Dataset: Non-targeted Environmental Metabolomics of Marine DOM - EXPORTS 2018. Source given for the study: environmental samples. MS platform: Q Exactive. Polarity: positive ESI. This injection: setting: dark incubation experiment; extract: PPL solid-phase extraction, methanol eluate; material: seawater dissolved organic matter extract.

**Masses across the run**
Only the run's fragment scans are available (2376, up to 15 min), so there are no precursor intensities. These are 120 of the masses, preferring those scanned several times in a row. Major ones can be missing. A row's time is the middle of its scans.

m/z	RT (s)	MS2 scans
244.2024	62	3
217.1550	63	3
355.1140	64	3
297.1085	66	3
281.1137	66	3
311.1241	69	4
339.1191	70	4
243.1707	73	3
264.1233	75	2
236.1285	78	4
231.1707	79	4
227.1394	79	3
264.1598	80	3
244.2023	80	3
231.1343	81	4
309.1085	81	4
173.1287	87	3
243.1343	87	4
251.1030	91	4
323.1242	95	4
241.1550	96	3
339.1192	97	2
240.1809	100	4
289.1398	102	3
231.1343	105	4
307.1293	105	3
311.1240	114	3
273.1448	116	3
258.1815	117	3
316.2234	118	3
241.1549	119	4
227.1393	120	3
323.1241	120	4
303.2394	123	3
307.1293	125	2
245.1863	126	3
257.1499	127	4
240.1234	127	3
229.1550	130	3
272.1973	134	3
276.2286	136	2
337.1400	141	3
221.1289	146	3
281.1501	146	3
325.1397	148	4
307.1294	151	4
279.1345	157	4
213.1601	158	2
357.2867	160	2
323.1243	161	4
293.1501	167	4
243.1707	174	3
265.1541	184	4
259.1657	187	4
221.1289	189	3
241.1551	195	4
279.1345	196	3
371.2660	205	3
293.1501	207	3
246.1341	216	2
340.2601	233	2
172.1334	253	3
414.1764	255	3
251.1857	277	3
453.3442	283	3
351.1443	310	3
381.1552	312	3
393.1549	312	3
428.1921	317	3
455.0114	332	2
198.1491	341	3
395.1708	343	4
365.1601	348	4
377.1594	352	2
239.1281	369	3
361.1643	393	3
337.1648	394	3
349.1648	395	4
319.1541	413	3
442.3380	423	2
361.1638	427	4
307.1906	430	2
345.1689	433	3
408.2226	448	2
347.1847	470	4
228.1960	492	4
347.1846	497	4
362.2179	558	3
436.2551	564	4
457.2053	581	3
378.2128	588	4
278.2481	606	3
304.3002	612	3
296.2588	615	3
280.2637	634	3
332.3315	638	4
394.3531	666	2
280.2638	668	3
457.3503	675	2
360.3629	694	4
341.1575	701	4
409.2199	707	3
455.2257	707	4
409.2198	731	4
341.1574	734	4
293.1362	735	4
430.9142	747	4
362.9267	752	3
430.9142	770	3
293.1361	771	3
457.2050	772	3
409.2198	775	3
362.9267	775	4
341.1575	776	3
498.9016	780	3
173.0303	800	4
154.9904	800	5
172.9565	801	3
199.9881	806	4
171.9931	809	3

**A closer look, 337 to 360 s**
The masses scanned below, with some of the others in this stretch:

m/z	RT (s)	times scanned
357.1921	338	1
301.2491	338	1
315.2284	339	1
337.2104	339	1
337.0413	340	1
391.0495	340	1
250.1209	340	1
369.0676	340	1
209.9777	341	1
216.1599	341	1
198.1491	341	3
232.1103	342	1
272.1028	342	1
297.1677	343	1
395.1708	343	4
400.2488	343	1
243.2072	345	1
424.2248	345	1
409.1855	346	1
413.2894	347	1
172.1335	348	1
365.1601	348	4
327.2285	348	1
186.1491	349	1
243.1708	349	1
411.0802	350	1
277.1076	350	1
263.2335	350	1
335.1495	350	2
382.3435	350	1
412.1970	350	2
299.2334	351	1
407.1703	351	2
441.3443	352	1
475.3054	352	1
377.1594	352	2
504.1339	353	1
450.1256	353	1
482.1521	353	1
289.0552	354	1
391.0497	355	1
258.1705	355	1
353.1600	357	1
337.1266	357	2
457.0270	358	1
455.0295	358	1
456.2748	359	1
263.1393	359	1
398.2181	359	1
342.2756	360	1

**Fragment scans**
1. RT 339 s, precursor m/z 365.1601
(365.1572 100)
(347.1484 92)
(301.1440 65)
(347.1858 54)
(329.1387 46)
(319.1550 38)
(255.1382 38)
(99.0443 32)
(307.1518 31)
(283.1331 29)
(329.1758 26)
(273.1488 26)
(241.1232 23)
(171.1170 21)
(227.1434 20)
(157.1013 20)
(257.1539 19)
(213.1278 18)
Ion C19H25O7+, likely [M+H]+ of C19H24O7; structure open. Estimated probability 0.88.
Fragment ions:
99.0443 C5H7O2+
157.1013 C12H13+
171.1170 C13H15+
213.1278 C15H17O+
227.1434 C16H19O+
241.1232 C16H17O2+
255.1382 C17H19O2+
257.1539 C17H21O2+
273.1488 C17H21O3+ loss of C2H4O4
283.1331 C18H19O3+
301.1440 C18H21O4+ loss of CH2O2 + H2O
319.1550 C18H23O5+ loss of CH2O2
329.1387 C19H21O5+ loss of 2 H2O
347.1484 C19H23O6+ loss of H2O
365.1572 C19H25O7+ precursor

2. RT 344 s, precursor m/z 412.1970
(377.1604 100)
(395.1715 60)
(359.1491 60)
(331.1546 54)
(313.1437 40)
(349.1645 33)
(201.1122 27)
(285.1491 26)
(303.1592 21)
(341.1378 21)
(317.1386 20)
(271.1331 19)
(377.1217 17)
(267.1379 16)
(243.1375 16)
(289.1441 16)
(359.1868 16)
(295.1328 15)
Ion C20H30NO8+, likely [M+NH4]+ of C20H26O8; structure open. Estimated probability 0.97.
Fragment ions:
201.1122 C10H17O4+
243.1375 C16H19O2+
267.1379 C18H19O2+
271.1331 C17H19O3+
285.1491 C18H21O3+
289.1441 C17H21O4+
295.1328 C19H19O3+
303.1592 C18H23O4+
313.1437 C19H21O4+
317.1386 C18H21O5+
331.1546 C19H23O5+
341.1378 C20H21O5+
349.1645 C19H25O6+ loss of CH5NO2
359.1491 C20H23O6+ loss of 2 H2O + NH3
377.1604 C20H25O7+ loss of H2O + NH3
395.1715 C20H27O8+ loss of NH3

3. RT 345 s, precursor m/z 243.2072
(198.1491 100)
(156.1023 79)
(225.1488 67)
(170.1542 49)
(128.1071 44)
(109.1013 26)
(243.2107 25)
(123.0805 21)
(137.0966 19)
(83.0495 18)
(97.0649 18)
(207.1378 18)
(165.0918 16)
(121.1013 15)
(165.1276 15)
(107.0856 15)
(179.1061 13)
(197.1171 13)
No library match. No confident formula. Precursor loses C2H7N to 198.1491. Small ions: 170.1542 C10H20NO+, 156.1023 C8H14NO2+, 128.1071 C7H14NO+, 121.1013 C9H13+, 109.1013 C8H13+, 107.0856 C8H11+, 97.0649 C6H9O+, 83.0495 C5H7O+.

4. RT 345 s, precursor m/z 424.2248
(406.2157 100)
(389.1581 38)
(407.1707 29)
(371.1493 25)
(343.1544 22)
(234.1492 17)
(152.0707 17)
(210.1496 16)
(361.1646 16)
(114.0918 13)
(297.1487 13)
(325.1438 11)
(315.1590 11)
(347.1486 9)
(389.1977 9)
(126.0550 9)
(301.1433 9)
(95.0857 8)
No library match. No confident formula. Small ions: 152.0707 C8H10NO2+, 126.0550 C6H8NO2+, 114.0918 C6H12NO+, 95.0857 C7H11+.

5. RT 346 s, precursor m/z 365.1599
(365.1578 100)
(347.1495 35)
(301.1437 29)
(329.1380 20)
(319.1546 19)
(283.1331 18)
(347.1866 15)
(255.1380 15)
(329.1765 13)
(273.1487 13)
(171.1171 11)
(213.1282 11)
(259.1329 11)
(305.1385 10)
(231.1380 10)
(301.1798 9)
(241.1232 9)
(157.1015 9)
Ion C19H25O7+, likely [M+H]+ of C19H24O7; structure open. Estimated probability 0.88.
Fragment ions:
157.1015 C12H13+
171.1171 C13H15+
213.1282 C15H17O+
231.1380 C15H19O2+
241.1232 C16H17O2+
255.1380 C17H19O2+
259.1329 C16H19O3+
273.1487 C17H21O3+ loss of C2H4O4
283.1331 C18H19O3+
301.1437 C18H21O4+ loss of CH2O2 + H2O
305.1385 C17H21O5+ loss of C2H4O2
319.1546 C18H23O5+ loss of CH2O2
329.1380 C19H21O5+ loss of 2 H2O
347.1495 C19H23O6+ loss of H2O
365.1578 C19H25O7+ precursor

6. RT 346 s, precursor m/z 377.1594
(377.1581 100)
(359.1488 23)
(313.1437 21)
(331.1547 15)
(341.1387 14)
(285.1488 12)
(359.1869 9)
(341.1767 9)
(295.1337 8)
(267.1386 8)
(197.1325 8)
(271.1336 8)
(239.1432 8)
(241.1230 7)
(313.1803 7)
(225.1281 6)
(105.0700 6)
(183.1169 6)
Elutes with scan 2, and together they fit one molecule, C20H26O8, as [M+NH4]+ there and [M+H-H2O]+ here. So this ion is probably C20H25O7+.
Fragment ions:
105.0700 C8H9+
183.1169 C14H15+
197.1325 C15H17+
225.1281 C16H17O+
239.1432 C17H19O+
241.1230 C16H17O2+
267.1386 C18H19O2+
271.1336 C17H19O3+
285.1488 C18H21O3+ loss of C2H4O4
295.1337 C19H19O3+
313.1437 C19H21O4+ loss of CH2O2 + H2O
331.1547 C19H23O5+ loss of CH2O2
341.1387 C20H21O5+ loss of 2 H2O
359.1488 C20H23O6+ loss of H2O
377.1581 C20H25O7+ precursor

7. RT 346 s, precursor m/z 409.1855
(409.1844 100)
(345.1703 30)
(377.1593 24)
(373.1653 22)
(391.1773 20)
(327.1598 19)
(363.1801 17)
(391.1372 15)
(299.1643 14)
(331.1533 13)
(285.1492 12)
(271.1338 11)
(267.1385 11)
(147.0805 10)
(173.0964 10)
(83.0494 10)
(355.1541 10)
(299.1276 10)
Ion formula probably C21H29O8+. Estimated probability 0.80.
Fragment ions:
83.0494 C5H7O+
147.0805 C10H11O+
173.0964 C12H13O+
267.1385 C18H19O2+
271.1338 C17H19O3+
285.1492 C18H21O3+
299.1276 C18H19O4+
299.1643 C19H23O3+
327.1598 C20H23O4+
345.1703 C20H25O5+ loss of CH2O2 + H2O
355.1541 C21H23O5+ loss of 3 H2O
363.1801 C20H27O6+ loss of CH2O2
373.1653 C21H25O6+ loss of 2 H2O
377.1593 C20H25O7+ loss of CH4O
409.1844 C21H29O8+ precursor

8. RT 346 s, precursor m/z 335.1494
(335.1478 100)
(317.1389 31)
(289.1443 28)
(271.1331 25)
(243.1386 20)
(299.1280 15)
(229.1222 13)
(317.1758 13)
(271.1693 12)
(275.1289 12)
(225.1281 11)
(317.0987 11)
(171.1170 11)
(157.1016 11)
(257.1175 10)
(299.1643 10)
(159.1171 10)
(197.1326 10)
Ion C18H23O6+, likely [M+H]+ of C18H22O6; structure open. Estimated probability 0.74.
Fragment ions:
157.1016 C12H13+
159.1171 C12H15+
171.1170 C13H15+
197.1326 C15H17+
225.1281 C16H17O+
229.1222 C15H17O2+
243.1386 C16H19O2+ loss of C2H4O4
257.1175 C16H17O3+ loss of C2H6O3
271.1331 C17H19O3+ loss of CH2O2 + H2O
275.1289 C16H19O4+ loss of C2H4O2
289.1443 C17H21O4+ loss of CH2O2
299.1280 C18H19O4+ loss of 2 H2O
317.1389 C18H21O5+ loss of H2O
335.1478 C18H23O6+ precursor

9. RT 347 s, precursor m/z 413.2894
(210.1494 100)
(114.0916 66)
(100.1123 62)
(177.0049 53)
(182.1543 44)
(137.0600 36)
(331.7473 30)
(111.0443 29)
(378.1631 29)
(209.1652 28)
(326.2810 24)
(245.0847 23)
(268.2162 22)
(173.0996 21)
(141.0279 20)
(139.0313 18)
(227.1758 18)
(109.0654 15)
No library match. No confident formula. Small ions: 137.0600 C8H9O2+, 114.0916 C6H12NO+, 111.0443 C6H7O2+, 109.0654 C7H9O+, 100.1123 C6H14N+.

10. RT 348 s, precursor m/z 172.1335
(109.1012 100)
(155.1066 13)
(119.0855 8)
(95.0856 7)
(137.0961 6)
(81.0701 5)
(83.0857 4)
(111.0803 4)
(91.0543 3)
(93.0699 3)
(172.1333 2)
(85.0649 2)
Ion C9H18NO2+, likely [M+NH4]+ of C9H14O2; structure open. Estimated probability 0.83.
Fragment ions:
81.0701 C6H9+ loss of C3H9NO2
83.0857 C6H11+ loss of C3H7NO2
95.0856 C7H11+ loss of C2H7NO2
109.1012 C8H13+ loss of CH5NO2
111.0803 C7H11O+ loss of C2H7NO
119.0855 C9H11+ loss of 2 H2O + NH3
137.0961 C9H13O+ loss of H2O + NH3
155.1066 C9H15O2+ loss of NH3
172.1333 C9H18NO2+ precursor

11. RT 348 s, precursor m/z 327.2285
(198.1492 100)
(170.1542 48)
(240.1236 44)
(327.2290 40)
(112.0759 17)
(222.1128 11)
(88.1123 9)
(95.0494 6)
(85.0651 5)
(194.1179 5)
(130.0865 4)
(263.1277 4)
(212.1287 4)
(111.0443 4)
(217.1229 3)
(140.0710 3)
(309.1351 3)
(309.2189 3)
Ion formula C17H31N2O4+; adduct and structure open. Estimated probability 0.99.
Fragment ions:
85.0651 C5H9O+
88.1123 C5H14N+
95.0494 C6H7O+
112.0759 C6H10NO+
130.0865 C6H12NO2+
170.1542 C10H20NO+
194.1179 C11H16NO2+
198.1492 C11H20NO2+
240.1236 C12H18NO4+ loss of C5H13N
327.2290 C17H31N2O4+ precursor

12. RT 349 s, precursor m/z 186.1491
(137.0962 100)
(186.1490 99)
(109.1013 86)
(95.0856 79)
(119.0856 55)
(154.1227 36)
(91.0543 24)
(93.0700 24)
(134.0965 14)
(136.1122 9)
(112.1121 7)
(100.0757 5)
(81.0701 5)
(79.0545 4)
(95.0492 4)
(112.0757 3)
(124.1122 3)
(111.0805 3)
Ion formula C10H20NO2+; adduct and structure open. Estimated probability 1.00.
Fragment ions:
79.0545 C6H7+
81.0701 C6H9+
91.0543 C7H7+
93.0700 C7H9+
95.0856 C7H11+ loss of C3H9NO2
100.0757 C5H10NO+ loss of C5H10O
109.1013 C8H13+ loss of C2H7NO2
112.1121 C7H14N+ loss of C3H6O2
119.0856 C9H11+
134.0965 C9H12N+
136.1122 C9H14N+
137.0962 C9H13O+
154.1227 C9H16NO+ loss of CH4O
186.1490 C10H20NO2+ precursor

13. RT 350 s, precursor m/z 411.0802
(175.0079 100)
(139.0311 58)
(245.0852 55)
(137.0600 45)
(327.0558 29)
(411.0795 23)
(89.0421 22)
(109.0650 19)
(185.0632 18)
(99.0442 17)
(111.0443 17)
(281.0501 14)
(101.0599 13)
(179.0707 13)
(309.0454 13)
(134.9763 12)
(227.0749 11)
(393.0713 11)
Formula only (level 4): C14H12F2N8O3S, [M+H]+.
Fragment ions:
89.0421 C4H9S+
99.0442 C5H7O2+
101.0599 C5H9O2+
109.0650 C7H9O+
227.0749 C9H9F2N4O+
281.0501 C11H10FN4O2S+
327.0558 C13H5F2N8O+
411.0795 C14H13F2N8O3S+ precursor

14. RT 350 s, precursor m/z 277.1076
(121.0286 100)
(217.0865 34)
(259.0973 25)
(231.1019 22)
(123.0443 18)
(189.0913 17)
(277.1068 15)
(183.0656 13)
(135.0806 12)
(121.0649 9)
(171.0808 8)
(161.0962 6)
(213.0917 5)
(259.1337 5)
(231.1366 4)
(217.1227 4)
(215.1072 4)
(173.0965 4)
Ion C15H17O5+, likely [M+H]+ of C15H16O5; structure open. Estimated probability 0.91.
Fragment ions:
121.0286 C7H5O2+
121.0649 C8H9O+
123.0443 C7H7O2+
135.0806 C9H11O+
161.0962 C11H13O+
171.0808 C12H11O+
183.0656 C9H11O4+ loss of C6H6O
189.0913 C12H13O2+ loss of C3H4O3
213.0917 C14H13O2+ loss of CH2O2 + H2O
217.0865 C13H13O3+ loss of C2H4O2
231.1019 C14H15O3+ loss of CH2O2
259.0973 C15H15O4+ loss of H2O
277.1068 C15H17O5+ precursor

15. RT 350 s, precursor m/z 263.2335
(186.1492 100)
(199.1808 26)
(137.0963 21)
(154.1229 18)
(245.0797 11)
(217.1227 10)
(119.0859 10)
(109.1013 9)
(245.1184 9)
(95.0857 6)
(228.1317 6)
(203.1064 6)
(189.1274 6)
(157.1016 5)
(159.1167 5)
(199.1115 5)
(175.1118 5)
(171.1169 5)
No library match. No confident formula.

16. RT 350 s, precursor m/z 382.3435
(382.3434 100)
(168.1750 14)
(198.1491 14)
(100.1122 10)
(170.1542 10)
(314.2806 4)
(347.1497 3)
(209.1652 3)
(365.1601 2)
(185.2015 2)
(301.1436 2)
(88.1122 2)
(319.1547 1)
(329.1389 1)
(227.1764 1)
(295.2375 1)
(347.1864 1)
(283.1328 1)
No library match. Formula candidates: C22H44N3O2+, score 0.35. Precursor loses C5H8 to 314.2806. Small ions: 170.1542 C10H20NO+, 168.1750 C11H22N+, 100.1122 C6H14N+, 88.1122 C5H14N+.

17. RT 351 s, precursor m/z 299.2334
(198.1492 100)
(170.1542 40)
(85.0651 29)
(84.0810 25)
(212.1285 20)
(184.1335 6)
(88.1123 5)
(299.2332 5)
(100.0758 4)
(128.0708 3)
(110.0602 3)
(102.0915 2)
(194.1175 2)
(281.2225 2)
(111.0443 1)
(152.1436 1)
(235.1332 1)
Ion C16H31N2O3+, likely [M+H]+ of C16H30N2O3; structure open. Estimated probability 0.92.
Fragment ions:
84.0810 C5H10N+
85.0651 C5H9O+
88.1123 C5H14N+
170.1542 C10H20NO+
184.1335 C10H18NO2+
198.1492 C11H20NO2+
212.1285 C11H18NO3+ loss of C5H13N
299.2332 C16H31N2O3+ precursor

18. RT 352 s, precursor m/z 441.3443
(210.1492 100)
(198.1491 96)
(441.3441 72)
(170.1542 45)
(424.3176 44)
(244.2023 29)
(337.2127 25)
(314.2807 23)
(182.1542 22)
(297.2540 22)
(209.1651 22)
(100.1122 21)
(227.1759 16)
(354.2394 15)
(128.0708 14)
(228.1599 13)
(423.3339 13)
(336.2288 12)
Ion C23H45N4O4+, likely [M+H]+ of C23H44N4O4; structure open. Estimated probability 0.98.
Fragment ions:
100.1122 C6H14N+
128.0708 C6H10NO2+
170.1542 C10H20NO+
182.1542 C11H20NO+
198.1491 C11H20NO2+
209.1651 C12H21N2O+
210.1492 C12H20NO2+
227.1759 C12H23N2O2+
228.1599 C12H22NO3+
244.2023 C12H26N3O2+
297.2540 C17H33N2O2+
314.2807 C17H36N3O2+
354.2394 C18H32N3O4+ loss of C5H13N
423.3339 C23H43N4O3+ loss of H2O
424.3176 C23H42N3O4+ loss of NH3
441.3441 C23H45N4O4+ precursor

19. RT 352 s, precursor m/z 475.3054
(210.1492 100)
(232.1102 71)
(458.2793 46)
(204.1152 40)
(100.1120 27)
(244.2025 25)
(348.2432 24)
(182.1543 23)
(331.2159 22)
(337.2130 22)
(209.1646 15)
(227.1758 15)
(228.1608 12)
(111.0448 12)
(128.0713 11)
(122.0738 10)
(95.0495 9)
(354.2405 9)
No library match. Formula candidates: C24H44KN4O3+, score 0.11; C27H40N4NaO2+, score 0.11. Precursor loses NH3 to 458.2793. Small ions: 100.1120 C6H14N+, 95.0495 C6H7O+.

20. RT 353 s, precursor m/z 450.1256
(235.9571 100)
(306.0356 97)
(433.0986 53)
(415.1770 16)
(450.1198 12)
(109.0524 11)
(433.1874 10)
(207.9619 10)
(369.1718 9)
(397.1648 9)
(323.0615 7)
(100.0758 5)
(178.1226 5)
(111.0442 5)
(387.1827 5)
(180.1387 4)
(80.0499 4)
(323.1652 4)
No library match. Formula candidates: C21H25ClN3O4S+, score 0.58. If C21H25ClN3O4S+: peaks explained: 433.0986 C21H22ClN2O4S+, 323.0615 C15H16ClN2O2S+, 306.0356 C15H13ClNO2S+, 180.1387 C11H18NO+, 178.1226 C11H16NO+, 111.0442 C6H7O2+, 109.0524 C3H10ClN2+, 100.0758 C5H10NO+, 80.0499 C5H6N+. Precursor loses NH3 to 433.0986.

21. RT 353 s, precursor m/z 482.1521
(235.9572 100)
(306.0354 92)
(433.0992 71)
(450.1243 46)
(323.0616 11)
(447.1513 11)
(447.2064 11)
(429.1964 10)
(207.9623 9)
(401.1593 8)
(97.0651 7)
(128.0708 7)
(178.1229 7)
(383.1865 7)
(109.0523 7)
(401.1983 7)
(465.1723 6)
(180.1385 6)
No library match. No confident formula. Small ions: 128.0708 C6H10NO2+, 97.0651 C6H9O+.

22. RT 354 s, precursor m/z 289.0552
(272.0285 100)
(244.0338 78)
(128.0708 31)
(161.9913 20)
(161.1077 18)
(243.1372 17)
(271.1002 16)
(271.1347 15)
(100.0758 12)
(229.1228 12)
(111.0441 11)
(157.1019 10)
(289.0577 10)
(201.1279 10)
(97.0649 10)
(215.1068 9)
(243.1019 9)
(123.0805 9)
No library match. Formula candidates: C11H18BrN2O2+, score 0.32. Precursor loses NH3 to 272.0285, CH3NO to 244.0338. Small ions: 111.0441 C6H7O2+, 97.0649 C6H9O+.

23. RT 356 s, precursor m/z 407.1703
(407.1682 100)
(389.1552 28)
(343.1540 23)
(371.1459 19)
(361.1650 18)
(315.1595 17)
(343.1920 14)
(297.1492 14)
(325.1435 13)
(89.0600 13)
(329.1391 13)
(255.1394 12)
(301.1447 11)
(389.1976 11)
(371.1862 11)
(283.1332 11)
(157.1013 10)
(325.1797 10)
Ion C21H27O8+, likely [M+H]+ of C21H26O8; structure open. This scan alone may not settle the call. Estimated probability 0.81.
Fragment ions:
89.0600 C4H9O2+
157.1013 C12H13+
283.1332 C18H19O3+
297.1492 C19H21O3+
301.1447 C18H21O4+
315.1595 C19H23O4+ loss of C2H4O4
325.1435 C20H21O4+
329.1391 C19H21O5+ loss of C2H6O3
343.1540 C20H23O5+ loss of CH2O2 + H2O
361.1650 C20H25O6+ loss of CH2O2
407.1682 C21H27O8+ precursor

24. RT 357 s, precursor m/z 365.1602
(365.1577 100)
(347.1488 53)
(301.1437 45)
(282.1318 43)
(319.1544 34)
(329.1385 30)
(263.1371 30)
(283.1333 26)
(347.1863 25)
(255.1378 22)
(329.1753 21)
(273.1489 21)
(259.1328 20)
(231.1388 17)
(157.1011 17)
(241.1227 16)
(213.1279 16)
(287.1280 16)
Ion C19H25O7+, likely [M+H]+ of C19H24O7; structure open. Estimated probability 0.87.
Fragment ions:
157.1011 C12H13+
213.1279 C15H17O+
231.1388 C15H19O2+
241.1227 C16H17O2+
255.1378 C17H19O2+
259.1328 C16H19O3+
273.1489 C17H21O3+ loss of C2H4O4
283.1333 C18H19O3+
287.1280 C17H19O4+ loss of C2H6O3
301.1437 C18H21O4+ loss of CH2O2 + H2O
319.1544 C18H23O5+ loss of CH2O2
329.1385 C19H21O5+ loss of 2 H2O
347.1488 C19H23O6+ loss of H2O
365.1577 C19H25O7+ precursor

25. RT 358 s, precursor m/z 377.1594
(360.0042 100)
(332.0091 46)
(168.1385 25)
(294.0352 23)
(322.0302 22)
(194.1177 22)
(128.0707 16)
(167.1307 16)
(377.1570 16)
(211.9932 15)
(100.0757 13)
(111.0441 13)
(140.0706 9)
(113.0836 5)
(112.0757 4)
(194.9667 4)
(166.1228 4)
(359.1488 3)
This mass peaks at the same time as that of scan 2, and together they fit one molecule, C20H26O8, as [M+NH4]+ there and [M+H-H2O]+ here. The ion is then C20H25O7+.

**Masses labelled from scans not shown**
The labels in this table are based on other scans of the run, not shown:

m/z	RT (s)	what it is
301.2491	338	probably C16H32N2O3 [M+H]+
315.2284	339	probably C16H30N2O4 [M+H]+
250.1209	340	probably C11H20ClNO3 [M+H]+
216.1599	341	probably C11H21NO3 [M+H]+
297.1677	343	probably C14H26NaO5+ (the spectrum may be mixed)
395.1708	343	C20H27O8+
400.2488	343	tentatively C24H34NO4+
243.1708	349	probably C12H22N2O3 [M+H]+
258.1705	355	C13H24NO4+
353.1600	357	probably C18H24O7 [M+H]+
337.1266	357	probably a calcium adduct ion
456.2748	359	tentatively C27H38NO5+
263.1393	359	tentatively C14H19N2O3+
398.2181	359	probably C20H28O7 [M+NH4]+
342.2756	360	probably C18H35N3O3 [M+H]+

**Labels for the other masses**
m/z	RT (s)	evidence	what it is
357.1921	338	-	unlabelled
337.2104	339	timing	probably [M+Na]+ of the molecule that gives 315.2284 (C16H30N2O4)
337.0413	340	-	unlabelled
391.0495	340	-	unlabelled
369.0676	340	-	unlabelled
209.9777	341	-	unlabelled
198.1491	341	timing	probably [M+H-H2O]+ of the molecule that gives 216.1599 (C11H21NO3)
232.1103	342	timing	probably [M+H-H2O]+ of the molecule that gives 250.1209 (C11H20ClNO3)
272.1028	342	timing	probably [M+Na]+ of the molecule that gives 250.1209 (C11H20ClNO3)
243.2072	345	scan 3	unlabelled
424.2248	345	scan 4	unlabelled
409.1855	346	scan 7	tentatively C21H29O8+
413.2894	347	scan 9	unlabelled
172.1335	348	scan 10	probably C9H14O2 [M+NH4]+
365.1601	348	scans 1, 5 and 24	probably C19H24O7 [M+H]+
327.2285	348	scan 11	C17H31N2O4+
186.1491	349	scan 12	C10H20NO2+
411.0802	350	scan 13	probably C14H12F2N8O3S [M+H]+
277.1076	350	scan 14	probably C15H16O5 [M+H]+
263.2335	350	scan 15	unlabelled
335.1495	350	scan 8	probably C18H22O6 [M+H]+
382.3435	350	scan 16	unlabelled
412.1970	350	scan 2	probably C20H26O8 [M+NH4]+
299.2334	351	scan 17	probably C16H30N2O3 [M+H]+
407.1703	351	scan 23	probably C21H26O8 [M+H]+
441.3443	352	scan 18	probably C23H44N4O4 [M+H]+
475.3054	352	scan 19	unlabelled
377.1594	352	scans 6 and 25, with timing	probably [M+H-H2O]+ of the molecule that gives 412.1970 (C20H26O8)
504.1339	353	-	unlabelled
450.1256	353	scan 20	unlabelled
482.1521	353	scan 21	unlabelled
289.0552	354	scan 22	unlabelled
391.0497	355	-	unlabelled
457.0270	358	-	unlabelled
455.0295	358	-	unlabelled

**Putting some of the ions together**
- At 339 s, 2 masses probably come from one molecule, C16H30N2O4: 315.2284 [M+H]+ and 337.2104 [M+Na]+.
- At 340 s, 3 masses probably come from one molecule, C11H20ClNO3: 250.1209 [M+H]+, 272.1028 [M+Na]+ and 232.1103 [M+H-H2O]+.
- At 341 s, 2 masses probably come from one molecule, C11H21NO3: 216.1599 [M+H]+ and 198.1491 [M+H-H2O]+.
- At 350 s, 2 masses probably come from one molecule, C20H26O8: 412.1970 [M+NH4]+ and 377.1594 [M+H-H2O]+.